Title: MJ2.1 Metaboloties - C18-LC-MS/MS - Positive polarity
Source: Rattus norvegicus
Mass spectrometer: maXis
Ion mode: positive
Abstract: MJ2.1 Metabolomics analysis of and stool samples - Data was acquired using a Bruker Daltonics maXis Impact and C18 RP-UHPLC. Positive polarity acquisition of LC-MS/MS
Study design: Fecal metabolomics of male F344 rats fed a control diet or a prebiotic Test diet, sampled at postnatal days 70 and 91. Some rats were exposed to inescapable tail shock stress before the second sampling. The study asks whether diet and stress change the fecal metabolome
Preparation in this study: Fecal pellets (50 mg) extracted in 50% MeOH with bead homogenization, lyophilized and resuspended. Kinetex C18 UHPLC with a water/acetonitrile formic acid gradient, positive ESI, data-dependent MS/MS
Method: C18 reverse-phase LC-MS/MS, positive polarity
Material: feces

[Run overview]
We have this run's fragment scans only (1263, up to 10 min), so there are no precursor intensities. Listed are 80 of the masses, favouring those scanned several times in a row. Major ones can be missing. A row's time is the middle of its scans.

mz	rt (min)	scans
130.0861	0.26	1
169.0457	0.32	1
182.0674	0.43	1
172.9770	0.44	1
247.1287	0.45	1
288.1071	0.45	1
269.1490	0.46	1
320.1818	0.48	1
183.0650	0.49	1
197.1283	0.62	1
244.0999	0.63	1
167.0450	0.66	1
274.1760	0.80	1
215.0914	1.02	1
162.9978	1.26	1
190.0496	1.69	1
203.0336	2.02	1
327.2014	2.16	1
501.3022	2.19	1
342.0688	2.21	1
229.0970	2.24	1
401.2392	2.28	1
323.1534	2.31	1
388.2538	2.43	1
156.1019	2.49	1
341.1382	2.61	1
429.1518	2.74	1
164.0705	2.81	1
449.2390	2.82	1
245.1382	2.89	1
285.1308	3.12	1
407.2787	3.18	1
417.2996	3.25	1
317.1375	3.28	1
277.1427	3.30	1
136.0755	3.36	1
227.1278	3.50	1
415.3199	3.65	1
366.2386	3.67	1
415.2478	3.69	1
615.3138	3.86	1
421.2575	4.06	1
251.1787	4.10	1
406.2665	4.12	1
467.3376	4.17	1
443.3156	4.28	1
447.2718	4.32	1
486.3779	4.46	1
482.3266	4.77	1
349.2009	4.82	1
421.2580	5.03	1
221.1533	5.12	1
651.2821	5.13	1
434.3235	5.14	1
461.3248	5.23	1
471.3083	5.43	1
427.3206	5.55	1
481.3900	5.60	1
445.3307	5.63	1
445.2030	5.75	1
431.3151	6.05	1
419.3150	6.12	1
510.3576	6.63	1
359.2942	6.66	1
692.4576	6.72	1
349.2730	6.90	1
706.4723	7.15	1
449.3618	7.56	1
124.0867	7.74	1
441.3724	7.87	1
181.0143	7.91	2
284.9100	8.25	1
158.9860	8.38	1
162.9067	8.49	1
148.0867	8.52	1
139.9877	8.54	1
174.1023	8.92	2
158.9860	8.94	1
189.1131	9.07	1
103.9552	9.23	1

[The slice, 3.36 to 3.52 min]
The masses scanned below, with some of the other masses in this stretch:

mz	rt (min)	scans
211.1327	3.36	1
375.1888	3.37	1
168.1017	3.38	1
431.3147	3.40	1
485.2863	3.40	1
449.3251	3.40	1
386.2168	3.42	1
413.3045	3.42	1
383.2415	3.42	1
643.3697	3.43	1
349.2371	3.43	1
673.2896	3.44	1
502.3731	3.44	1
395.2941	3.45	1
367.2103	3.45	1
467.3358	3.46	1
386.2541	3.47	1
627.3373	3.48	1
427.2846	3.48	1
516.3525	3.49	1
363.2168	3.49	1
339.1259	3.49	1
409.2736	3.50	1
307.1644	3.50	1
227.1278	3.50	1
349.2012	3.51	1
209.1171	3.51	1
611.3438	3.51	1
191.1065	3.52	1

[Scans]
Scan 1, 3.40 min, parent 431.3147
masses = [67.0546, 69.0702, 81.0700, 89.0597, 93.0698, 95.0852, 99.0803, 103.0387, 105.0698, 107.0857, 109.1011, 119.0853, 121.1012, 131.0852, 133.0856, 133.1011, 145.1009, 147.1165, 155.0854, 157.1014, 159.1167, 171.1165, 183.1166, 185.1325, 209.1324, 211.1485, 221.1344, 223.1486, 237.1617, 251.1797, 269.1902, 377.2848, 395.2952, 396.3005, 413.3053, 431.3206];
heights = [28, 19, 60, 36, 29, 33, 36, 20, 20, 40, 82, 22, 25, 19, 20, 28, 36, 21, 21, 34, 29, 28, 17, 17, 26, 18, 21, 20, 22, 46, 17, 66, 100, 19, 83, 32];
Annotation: Ion formula C27H43O4+; adduct and structure open. Likely class: Steroids and steroid derivatives.
Fragment ions:
413.3053 C27H41O3+ loss of H2O
395.2952 C27H39O2+ loss of 2 H2O
377.2848 C27H37O+ loss of 3 H2O
269.1902 C19H25O+
223.1486 C17H19+
211.1485 C16H19+
209.1324 C16H17+
185.1325 C14H17+
183.1166 C14H15+
171.1165 C13H15+
159.1167 C12H15+
157.1014 C12H13+
155.0854 C12H11+
147.1165 C11H15+
145.1009 C11H13+
133.1011 C10H13+
131.0852 C10H11+
121.1012 C9H13+
119.0853 C9H11+
109.1011 C8H13+
107.0857 C8H11+
105.0698 C8H9+
103.0387 C4H7O3+
99.0803 C6H11O+
95.0852 C7H11+
93.0698 C7H9+
81.0700 C6H9+
69.0702 C5H9+
67.0546 C5H7+

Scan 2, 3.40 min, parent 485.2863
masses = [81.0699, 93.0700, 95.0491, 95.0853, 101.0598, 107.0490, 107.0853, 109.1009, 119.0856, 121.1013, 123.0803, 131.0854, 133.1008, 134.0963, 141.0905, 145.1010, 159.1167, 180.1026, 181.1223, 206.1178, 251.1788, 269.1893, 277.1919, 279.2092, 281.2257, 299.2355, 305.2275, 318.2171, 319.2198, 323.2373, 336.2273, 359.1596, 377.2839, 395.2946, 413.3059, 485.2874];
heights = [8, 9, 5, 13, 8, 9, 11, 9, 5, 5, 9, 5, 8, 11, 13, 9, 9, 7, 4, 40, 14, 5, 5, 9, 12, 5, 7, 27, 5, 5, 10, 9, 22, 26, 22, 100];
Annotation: Ion formula probably C27H42NaO6+. Another ion of the same compound would help confirm this.
Fragment ions:
485.2874 C27H42NaO6+ precursor
323.2373 C23H31O+
299.2355 C19H32NaO+
281.2257 C21H29+
269.1893 C19H25O+
251.1788 C19H23+
181.1223 C11H17O2+
159.1167 C12H15+
145.1010 C11H13+
141.0905 C8H13O2+
133.1008 C10H13+
131.0854 C10H11+
123.0803 C8H11O+
121.1013 C9H13+
119.0856 C9H11+
109.1009 C8H13+
107.0853 C8H11+
107.0490 C7H7O+
101.0598 C5H9O2+
95.0853 C7H11+
95.0491 C6H7O+
93.0700 C7H9+
81.0699 C6H9+

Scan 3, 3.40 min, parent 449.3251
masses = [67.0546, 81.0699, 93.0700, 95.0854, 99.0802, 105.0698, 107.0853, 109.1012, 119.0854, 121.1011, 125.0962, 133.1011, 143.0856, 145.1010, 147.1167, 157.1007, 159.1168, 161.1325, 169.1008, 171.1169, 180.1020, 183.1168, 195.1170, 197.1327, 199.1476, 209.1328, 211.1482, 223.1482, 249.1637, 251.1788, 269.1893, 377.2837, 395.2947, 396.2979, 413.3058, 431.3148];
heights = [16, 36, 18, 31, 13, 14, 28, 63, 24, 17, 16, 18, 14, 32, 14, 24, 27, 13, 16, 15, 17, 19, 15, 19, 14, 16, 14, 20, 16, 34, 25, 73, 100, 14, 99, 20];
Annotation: Ion formula C27H45O5+; adduct and structure open. Likely class: Steroids and steroid derivatives.
Fragment ions:
431.3148 C27H43O4+ loss of H2O
413.3058 C27H41O3+ loss of 2 H2O
395.2947 C27H39O2+ loss of 3 H2O
377.2837 C27H37O+
223.1482 C17H19+
211.1482 C16H19+
209.1328 C16H17+
199.1476 C15H19+
197.1327 C15H17+
195.1170 C15H15+
183.1168 C14H15+
171.1169 C13H15+
169.1008 C13H13+
161.1325 C12H17+
159.1168 C12H15+
157.1007 C12H13+
147.1167 C11H15+
145.1010 C11H13+
143.0856 C11H11+
133.1011 C10H13+
125.0962 C8H13O+
121.1011 C9H13+
119.0854 C9H11+
109.1012 C8H13+
107.0853 C8H11+
105.0698 C8H9+
99.0802 C6H11O+
95.0854 C7H11+
93.0700 C7H9+
81.0699 C6H9+
67.0546 C5H7+

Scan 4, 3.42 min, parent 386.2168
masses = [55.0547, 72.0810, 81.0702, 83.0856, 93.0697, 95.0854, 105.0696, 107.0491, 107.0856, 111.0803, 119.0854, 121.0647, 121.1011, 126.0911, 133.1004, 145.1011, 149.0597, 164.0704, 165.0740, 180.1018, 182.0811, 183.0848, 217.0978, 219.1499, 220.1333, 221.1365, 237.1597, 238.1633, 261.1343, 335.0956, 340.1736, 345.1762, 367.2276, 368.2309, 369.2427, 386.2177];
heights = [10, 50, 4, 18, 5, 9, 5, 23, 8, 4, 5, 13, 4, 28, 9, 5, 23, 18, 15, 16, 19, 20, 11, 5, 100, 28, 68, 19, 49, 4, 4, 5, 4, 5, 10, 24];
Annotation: By mass alone: 126.0911 C7H12NO+, 121.0647 C8H9O+, 107.0856 C8H11+, 107.0491 C7H7O+, 105.0696 C8H9+, 95.0854 C7H11+, 93.0697 C7H9+, 83.0856 C6H11+, 72.0810 C4H10N+, 55.0547 C4H7+. No formula scored well. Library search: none.

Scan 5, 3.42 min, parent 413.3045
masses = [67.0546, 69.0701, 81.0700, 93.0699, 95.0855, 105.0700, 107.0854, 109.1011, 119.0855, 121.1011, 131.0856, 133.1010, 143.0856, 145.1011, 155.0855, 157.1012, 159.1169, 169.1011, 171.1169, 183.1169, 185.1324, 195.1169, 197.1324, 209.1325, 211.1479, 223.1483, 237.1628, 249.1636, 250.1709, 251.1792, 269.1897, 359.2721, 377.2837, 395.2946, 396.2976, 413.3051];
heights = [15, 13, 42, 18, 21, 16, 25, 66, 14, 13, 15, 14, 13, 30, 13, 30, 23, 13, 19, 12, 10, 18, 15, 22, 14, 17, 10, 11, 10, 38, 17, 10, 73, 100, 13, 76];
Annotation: Level 3: related to the [M+H-2H2O]+ ion of 5beta-Bufol, CC(CCCC(C)(O)CO)C1CCC2C3C(O)CC4CC(O)CCC4(C)C3CC(O)C12C, with -H4 (-4.0313 Da). Ion formula C27H41O3+. The scaffold is a hypothesis.
Fragment ions:
413.3051 C27H41O3+ precursor
395.2946 C27H39O2+ loss of H2O
377.2837 C27H37O+ loss of 2 H2O
359.2721 C27H35+ loss of 3 H2O
269.1897 C19H25O+
251.1792 C19H23+
250.1709 C19H22+•
237.1628 C18H21+
223.1483 C17H19+
211.1479 C16H19+
209.1325 C16H17+
197.1324 C15H17+
195.1169 C15H15+
185.1324 C14H17+
183.1169 C14H15+
171.1169 C13H15+
169.1011 C13H13+
159.1169 C12H15+
157.1012 C12H13+
155.0855 C12H11+
145.1011 C11H13+
143.0856 C11H11+
133.1010 C10H13+
131.0856 C10H11+
121.1011 C9H13+
119.0855 C9H11+
109.1011 C8H13+
107.0854 C8H11+
105.0700 C8H9+
95.0855 C7H11+

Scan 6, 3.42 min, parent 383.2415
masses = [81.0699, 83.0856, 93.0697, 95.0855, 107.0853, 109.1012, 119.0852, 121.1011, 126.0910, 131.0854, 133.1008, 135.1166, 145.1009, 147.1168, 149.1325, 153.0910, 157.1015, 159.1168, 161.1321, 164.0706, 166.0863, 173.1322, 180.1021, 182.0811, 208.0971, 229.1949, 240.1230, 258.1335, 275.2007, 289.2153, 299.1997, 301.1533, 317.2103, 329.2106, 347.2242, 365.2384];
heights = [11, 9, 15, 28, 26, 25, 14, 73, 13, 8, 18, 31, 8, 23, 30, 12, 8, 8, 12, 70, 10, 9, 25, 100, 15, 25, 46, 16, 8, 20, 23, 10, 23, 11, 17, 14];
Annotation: Ion formula probably C21H35O6+. Another ion of the same compound would help confirm this.
Fragment ions:
329.2106 C21H29O3+ loss of 3 H2O
317.2103 C20H29O3+
299.1997 C20H27O2+
289.2153 C19H29O2+ loss of C2H6O4
275.2007 C18H27O2+
229.1949 C17H25+
173.1322 C13H17+
161.1321 C12H17+
159.1168 C12H15+
157.1015 C12H13+
153.0910 C9H13O2+
149.1325 C11H17+
147.1168 C11H15+
145.1009 C11H13+
135.1166 C10H15+
133.1008 C10H13+
131.0854 C10H11+
121.1011 C9H13+
119.0852 C9H11+
109.1012 C8H13+
107.0853 C8H11+
95.0855 C7H11+
93.0697 C7H9+
83.0856 C6H11+
81.0699 C6H9+

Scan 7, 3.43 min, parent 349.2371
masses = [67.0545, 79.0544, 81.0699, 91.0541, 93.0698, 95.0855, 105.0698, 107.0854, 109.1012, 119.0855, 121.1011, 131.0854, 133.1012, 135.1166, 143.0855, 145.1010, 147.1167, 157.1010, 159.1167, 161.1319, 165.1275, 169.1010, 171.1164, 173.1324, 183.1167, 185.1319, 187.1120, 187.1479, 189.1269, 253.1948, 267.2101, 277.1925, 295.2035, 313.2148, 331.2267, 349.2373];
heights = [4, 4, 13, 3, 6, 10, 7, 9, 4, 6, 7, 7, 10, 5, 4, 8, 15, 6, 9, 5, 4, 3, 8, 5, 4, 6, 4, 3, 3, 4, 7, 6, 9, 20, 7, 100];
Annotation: Ion formula C21H33O4+; adduct and structure open.
Fragment ions:
349.2373 C21H33O4+ precursor
331.2267 C21H31O3+ loss of H2O
313.2148 C21H29O2+ loss of 2 H2O
267.2101 C20H27+
253.1948 C19H25+
189.1269 C13H17O+
187.1479 C14H19+
187.1120 C13H15O+
185.1319 C14H17+
183.1167 C14H15+
173.1324 C13H17+
171.1164 C13H15+
169.1010 C13H13+
165.1275 C11H17O+
161.1319 C12H17+
159.1167 C12H15+
157.1010 C12H13+
147.1167 C11H15+
145.1010 C11H13+
143.0855 C11H11+
135.1166 C10H15+
133.1012 C10H13+
131.0854 C10H11+
121.1011 C9H13+
119.0855 C9H11+
109.1012 C8H13+
107.0854 C8H11+
105.0698 C8H9+
95.0855 C7H11+
93.0698 C7H9+
91.0541 C7H7+
81.0699 C6H9+
79.0544 C6H7+
67.0545 C5H7+

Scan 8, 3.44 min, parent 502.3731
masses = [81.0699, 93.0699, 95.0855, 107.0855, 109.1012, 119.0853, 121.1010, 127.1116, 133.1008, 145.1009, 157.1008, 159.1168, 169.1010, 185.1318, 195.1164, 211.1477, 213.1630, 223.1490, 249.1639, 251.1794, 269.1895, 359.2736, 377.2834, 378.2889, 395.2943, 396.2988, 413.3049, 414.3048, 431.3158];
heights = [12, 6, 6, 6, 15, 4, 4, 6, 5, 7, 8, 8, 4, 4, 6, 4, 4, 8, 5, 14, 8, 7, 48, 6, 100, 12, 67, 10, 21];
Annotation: C27H52NO7+; most likely C27H48O7 as [M+NH4]+. No structure assigned. Much of the strong signal is not assigned to this ion.

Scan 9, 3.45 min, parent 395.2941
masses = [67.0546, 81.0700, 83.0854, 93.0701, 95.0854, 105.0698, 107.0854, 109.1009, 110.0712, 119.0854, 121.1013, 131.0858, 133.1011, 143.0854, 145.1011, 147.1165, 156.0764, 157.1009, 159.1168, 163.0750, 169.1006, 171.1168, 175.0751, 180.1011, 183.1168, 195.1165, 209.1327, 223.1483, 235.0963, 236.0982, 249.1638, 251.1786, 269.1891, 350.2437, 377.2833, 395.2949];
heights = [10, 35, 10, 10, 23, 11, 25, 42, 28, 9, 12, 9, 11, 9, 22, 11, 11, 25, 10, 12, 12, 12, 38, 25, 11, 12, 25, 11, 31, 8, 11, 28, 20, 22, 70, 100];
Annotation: Ion formula C27H39O2+; adduct and structure open.
Fragment ions:
395.2949 C27H39O2+ precursor
377.2833 C27H37O+ loss of H2O
269.1891 C19H25O+
251.1786 C19H23+
249.1638 C19H21+
223.1483 C17H19+
209.1327 C16H17+
195.1165 C15H15+
183.1168 C14H15+
175.0751 C11H11O2+
171.1168 C13H15+
169.1006 C13H13+
163.0750 C10H11O2+
159.1168 C12H15+
157.1009 C12H13+
147.1165 C11H15+
145.1011 C11H13+
143.0854 C11H11+
133.1011 C10H13+
131.0858 C10H11+
121.1013 C9H13+
119.0854 C9H11+
109.1009 C8H13+
107.0854 C8H11+
105.0698 C8H9+
95.0854 C7H11+
93.0701 C7H9+
83.0854 C6H11+
81.0700 C6H9+
67.0546 C5H7+

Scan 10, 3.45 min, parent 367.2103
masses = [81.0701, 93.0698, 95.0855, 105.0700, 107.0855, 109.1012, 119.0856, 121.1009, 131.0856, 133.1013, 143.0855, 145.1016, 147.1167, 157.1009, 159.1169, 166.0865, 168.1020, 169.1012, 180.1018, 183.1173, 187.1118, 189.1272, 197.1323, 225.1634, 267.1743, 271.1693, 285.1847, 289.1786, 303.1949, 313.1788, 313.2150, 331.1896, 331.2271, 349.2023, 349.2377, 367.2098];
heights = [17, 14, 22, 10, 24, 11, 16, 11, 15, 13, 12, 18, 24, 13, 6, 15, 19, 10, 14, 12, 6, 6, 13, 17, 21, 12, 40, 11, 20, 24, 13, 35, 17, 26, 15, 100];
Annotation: C20H31O6+; most likely C20H30O6 as [M+H]+. No structure assigned.
Fragment ions:
367.2098 C20H31O6+ precursor
331.1896 C20H27O4+ loss of 2 H2O
313.1788 C20H25O3+ loss of 3 H2O
303.1949 C19H27O3+ loss of CH2O2 + H2O
289.1786 C18H25O3+ loss of C2H6O3
285.1847 C19H25O2+
271.1693 C18H23O2+
267.1743 C19H23O+
225.1634 C17H21+
197.1323 C15H17+
189.1272 C13H17O+
187.1118 C13H15O+
183.1173 C14H15+
169.1012 C13H13+
159.1169 C12H15+
157.1009 C12H13+
147.1167 C11H15+
145.1016 C11H13+
143.0855 C11H11+
133.1013 C10H13+
131.0856 C10H11+
121.1009 C9H13+
119.0856 C9H11+
109.1012 C8H13+
107.0855 C8H11+
105.0700 C8H9+
95.0855 C7H11+
93.0698 C7H9+
81.0701 C6H9+

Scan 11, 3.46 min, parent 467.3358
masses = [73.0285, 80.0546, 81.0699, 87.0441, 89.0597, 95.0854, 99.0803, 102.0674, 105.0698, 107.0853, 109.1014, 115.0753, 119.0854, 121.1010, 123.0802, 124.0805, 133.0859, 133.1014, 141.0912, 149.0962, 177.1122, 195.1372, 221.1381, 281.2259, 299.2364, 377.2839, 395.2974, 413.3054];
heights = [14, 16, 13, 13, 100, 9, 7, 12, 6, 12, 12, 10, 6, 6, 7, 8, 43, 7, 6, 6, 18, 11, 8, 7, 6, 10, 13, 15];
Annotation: C27H47O6+; most likely C27H46O6 as [M+H]+. No structure assigned. Likely class: Steroids and steroid derivatives. A better scan would help confirm this.
Fragment ions:
413.3054 C27H41O3+ loss of 3 H2O
377.2839 C27H37O+
195.1372 C12H19O2+
149.0962 C10H13O+
141.0912 C8H13O2+
133.1014 C10H13+
123.0802 C8H11O+
121.1010 C9H13+
119.0854 C9H11+
115.0753 C6H11O2+
109.1014 C8H13+
107.0853 C8H11+
105.0698 C8H9+
99.0803 C6H11O+
95.0854 C7H11+
87.0441 C4H7O2+
81.0699 C6H9+
73.0285 C3H5O2+

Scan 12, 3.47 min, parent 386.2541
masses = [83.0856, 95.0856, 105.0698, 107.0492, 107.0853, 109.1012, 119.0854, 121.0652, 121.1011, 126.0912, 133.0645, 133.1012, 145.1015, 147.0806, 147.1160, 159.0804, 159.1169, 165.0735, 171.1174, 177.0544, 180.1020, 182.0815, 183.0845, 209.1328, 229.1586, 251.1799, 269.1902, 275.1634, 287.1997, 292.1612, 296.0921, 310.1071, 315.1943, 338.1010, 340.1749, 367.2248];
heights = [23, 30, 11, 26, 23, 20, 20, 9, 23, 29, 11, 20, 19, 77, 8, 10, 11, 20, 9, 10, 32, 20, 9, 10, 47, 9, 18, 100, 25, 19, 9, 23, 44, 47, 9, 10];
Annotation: Ion formula probably C20H36NO6+. Another ion of the same compound would help confirm this.
Fragment ions:
315.1943 C20H27O3+
287.1997 C19H27O2+
275.1634 C17H23O3+
269.1902 C19H25O+
251.1799 C19H23+
209.1328 C16H17+
182.0815 C9H12NO3+
180.1020 C10H14NO2+
177.0544 C10H9O3+
171.1174 C13H15+
159.1169 C12H15+
159.0804 C11H11O+
147.1160 C11H15+
147.0806 C10H11O+
145.1015 C11H13+
133.1012 C10H13+
133.0645 C9H9O+
121.1011 C9H13+
121.0652 C8H9O+
119.0854 C9H11+
109.1012 C8H13+
107.0853 C8H11+
107.0492 C7H7O+
105.0698 C8H9+
95.0856 C7H11+
83.0856 C6H11+

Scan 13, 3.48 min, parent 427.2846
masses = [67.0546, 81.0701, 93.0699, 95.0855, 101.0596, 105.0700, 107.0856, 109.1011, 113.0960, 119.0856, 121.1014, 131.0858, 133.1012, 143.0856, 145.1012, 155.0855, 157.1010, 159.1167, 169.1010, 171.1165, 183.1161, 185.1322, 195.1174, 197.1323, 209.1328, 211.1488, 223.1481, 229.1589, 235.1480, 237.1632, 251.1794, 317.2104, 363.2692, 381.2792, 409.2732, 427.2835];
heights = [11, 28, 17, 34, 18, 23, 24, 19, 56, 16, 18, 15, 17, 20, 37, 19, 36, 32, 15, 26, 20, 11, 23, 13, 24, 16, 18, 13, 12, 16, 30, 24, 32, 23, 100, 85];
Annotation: Ion formula C27H39O4+; adduct and structure open. Likely class: Steroids and steroid derivatives.
Fragment ions:
427.2835 C27H39O4+ precursor
409.2732 C27H37O3+ loss of H2O
381.2792 C26H37O2+ loss of CH2O2
363.2692 C26H35O+ loss of CH2O2 + H2O
317.2104 C20H29O3+
251.1794 C19H23+
237.1632 C18H21+
235.1480 C18H19+
229.1589 C16H21O+
223.1481 C17H19+
211.1488 C16H19+
209.1328 C16H17+
197.1323 C15H17+
195.1174 C15H15+
185.1322 C14H17+
183.1161 C14H15+
171.1165 C13H15+
169.1010 C13H13+
159.1167 C12H15+
157.1010 C12H13+
155.0855 C12H11+
145.1012 C11H13+
143.0856 C11H11+
133.1012 C10H13+
131.0858 C10H11+
121.1014 C9H13+
119.0856 C9H11+
113.0960 C7H13O+
109.1011 C8H13+
107.0856 C8H11+
105.0700 C8H9+
101.0596 C5H9O2+
95.0855 C7H11+
93.0699 C7H9+
81.0701 C6H9+
67.0546 C5H7+

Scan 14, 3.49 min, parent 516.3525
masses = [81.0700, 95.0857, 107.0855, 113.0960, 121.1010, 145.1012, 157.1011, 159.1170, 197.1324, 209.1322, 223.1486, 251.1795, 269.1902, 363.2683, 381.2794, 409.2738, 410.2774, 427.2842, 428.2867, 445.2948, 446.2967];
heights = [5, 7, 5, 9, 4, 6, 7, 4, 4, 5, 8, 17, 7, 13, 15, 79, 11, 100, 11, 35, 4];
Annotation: C27H50NO8+; most likely C27H46O8 as [M+NH4]+. No structure assigned. Likely class: Steroids and steroid derivatives.
Fragment ions:
445.2948 C27H41O5+
427.2842 C27H39O4+
381.2794 C26H37O2+
269.1902 C19H25O+
251.1795 C19H23+
223.1486 C17H19+
209.1322 C16H17+
197.1324 C15H17+
159.1170 C12H15+
157.1011 C12H13+
145.1012 C11H13+
121.1010 C9H13+
113.0960 C7H13O+
107.0855 C8H11+
95.0857 C7H11+
81.0700 C6H9+

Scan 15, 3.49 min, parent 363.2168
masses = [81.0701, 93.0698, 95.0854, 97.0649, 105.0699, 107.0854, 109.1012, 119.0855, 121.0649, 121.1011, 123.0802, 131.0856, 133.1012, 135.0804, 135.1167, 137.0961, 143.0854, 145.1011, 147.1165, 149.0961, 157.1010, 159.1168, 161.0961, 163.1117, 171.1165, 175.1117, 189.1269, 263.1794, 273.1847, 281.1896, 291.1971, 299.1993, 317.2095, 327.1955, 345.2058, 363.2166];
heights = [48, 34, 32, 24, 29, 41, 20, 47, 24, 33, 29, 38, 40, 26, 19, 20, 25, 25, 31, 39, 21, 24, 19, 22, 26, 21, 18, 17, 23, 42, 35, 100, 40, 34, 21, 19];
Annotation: C21H31O5+; most likely C21H30O5 as [M+H]+. No structure assigned.
Fragment ions:
363.2166 C21H31O5+ precursor
345.2058 C21H29O4+ loss of H2O
327.1955 C21H27O3+ loss of 2 H2O
299.1993 C20H27O2+ loss of CH2O2 + H2O
281.1896 C20H25O+
273.1847 C18H25O2+ loss of C3H6O3
263.1794 C20H23+
189.1269 C13H17O+
175.1117 C12H15O+
171.1165 C13H15+
163.1117 C11H15O+
161.0961 C11H13O+
159.1168 C12H15+
157.1010 C12H13+
149.0961 C10H13O+
147.1165 C11H15+
145.1011 C11H13+
143.0854 C11H11+
137.0961 C9H13O+
135.1167 C10H15+
135.0804 C9H11O+
133.1012 C10H13+
131.0856 C10H11+
123.0802 C8H11O+
121.1011 C9H13+
121.0649 C8H9O+
119.0855 C9H11+
109.1012 C8H13+
107.0854 C8H11+
105.0699 C8H9+
97.0649 C6H9O+
95.0854 C7H11+
93.0698 C7H9+
81.0701 C6H9+

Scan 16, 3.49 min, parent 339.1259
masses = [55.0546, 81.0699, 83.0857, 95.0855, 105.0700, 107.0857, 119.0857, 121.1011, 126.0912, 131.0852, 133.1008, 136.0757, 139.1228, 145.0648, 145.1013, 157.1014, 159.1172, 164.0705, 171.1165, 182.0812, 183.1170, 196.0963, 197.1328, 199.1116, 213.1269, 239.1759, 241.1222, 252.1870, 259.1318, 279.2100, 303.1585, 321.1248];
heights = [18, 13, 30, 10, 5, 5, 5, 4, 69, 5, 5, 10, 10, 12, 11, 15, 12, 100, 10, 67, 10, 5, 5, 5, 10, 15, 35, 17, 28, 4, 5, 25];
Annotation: By mass alone: 171.1165 C13H15+, 159.1172 C12H15+, 157.1014 C12H13+, 145.1013 C11H13+, 139.1228 C8H15N2+, 136.0757 C8H10NO+, 133.1008 C10H13+, 131.0852 C10H11+, 126.0912 C7H12NO+, 107.0857 C8H11+, 95.0855 C7H11+, 83.0857 C6H11+, 81.0699 C6H9+, 55.0546 C4H7+. No formula scored well. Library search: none.

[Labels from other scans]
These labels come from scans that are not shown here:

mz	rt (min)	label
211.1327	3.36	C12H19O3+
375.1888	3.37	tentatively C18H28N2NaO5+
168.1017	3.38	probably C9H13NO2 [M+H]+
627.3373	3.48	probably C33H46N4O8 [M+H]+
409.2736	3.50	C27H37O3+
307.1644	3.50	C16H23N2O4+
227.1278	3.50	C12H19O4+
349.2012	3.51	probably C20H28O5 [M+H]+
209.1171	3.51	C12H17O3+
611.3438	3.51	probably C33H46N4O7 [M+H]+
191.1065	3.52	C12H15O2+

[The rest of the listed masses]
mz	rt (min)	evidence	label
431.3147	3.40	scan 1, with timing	probably [M+H-2H2O]+ of the molecule that gives 467.3358 (C27H46O6)
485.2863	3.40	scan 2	tentatively C27H42NaO6+
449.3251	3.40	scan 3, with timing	probably [M+H-2H2O]+ of the molecule that gives 502.3731 (C27H48O7)
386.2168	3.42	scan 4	no label
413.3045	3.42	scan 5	C27H41O3+
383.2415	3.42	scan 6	tentatively C21H35O6+
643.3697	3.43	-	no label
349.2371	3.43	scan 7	C21H33O4+
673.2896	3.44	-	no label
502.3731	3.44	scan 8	probably C27H48O7 [M+NH4]+ (the spectrum may be mixed)
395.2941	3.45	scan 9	C27H39O2+
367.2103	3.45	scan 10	probably C20H30O6 [M+H]+
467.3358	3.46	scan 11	probably C27H46O6 [M+H]+
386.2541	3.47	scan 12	tentatively C20H36NO6+
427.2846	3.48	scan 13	C27H39O4+
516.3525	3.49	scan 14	probably C27H46O8 [M+NH4]+
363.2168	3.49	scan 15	probably C21H30O5 [M+H]+
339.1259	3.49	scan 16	no label

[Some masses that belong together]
- At 3.44 min, 2 masses probably come from one molecule, C27H48O7: 502.3731 [M+NH4]+ and 449.3251 [M+H-2H2O]+.
- At 3.46 min, 2 masses probably come from one molecule, C27H46O6: 467.3358 [M+H]+ and 431.3147 [M+H-2H2O]+.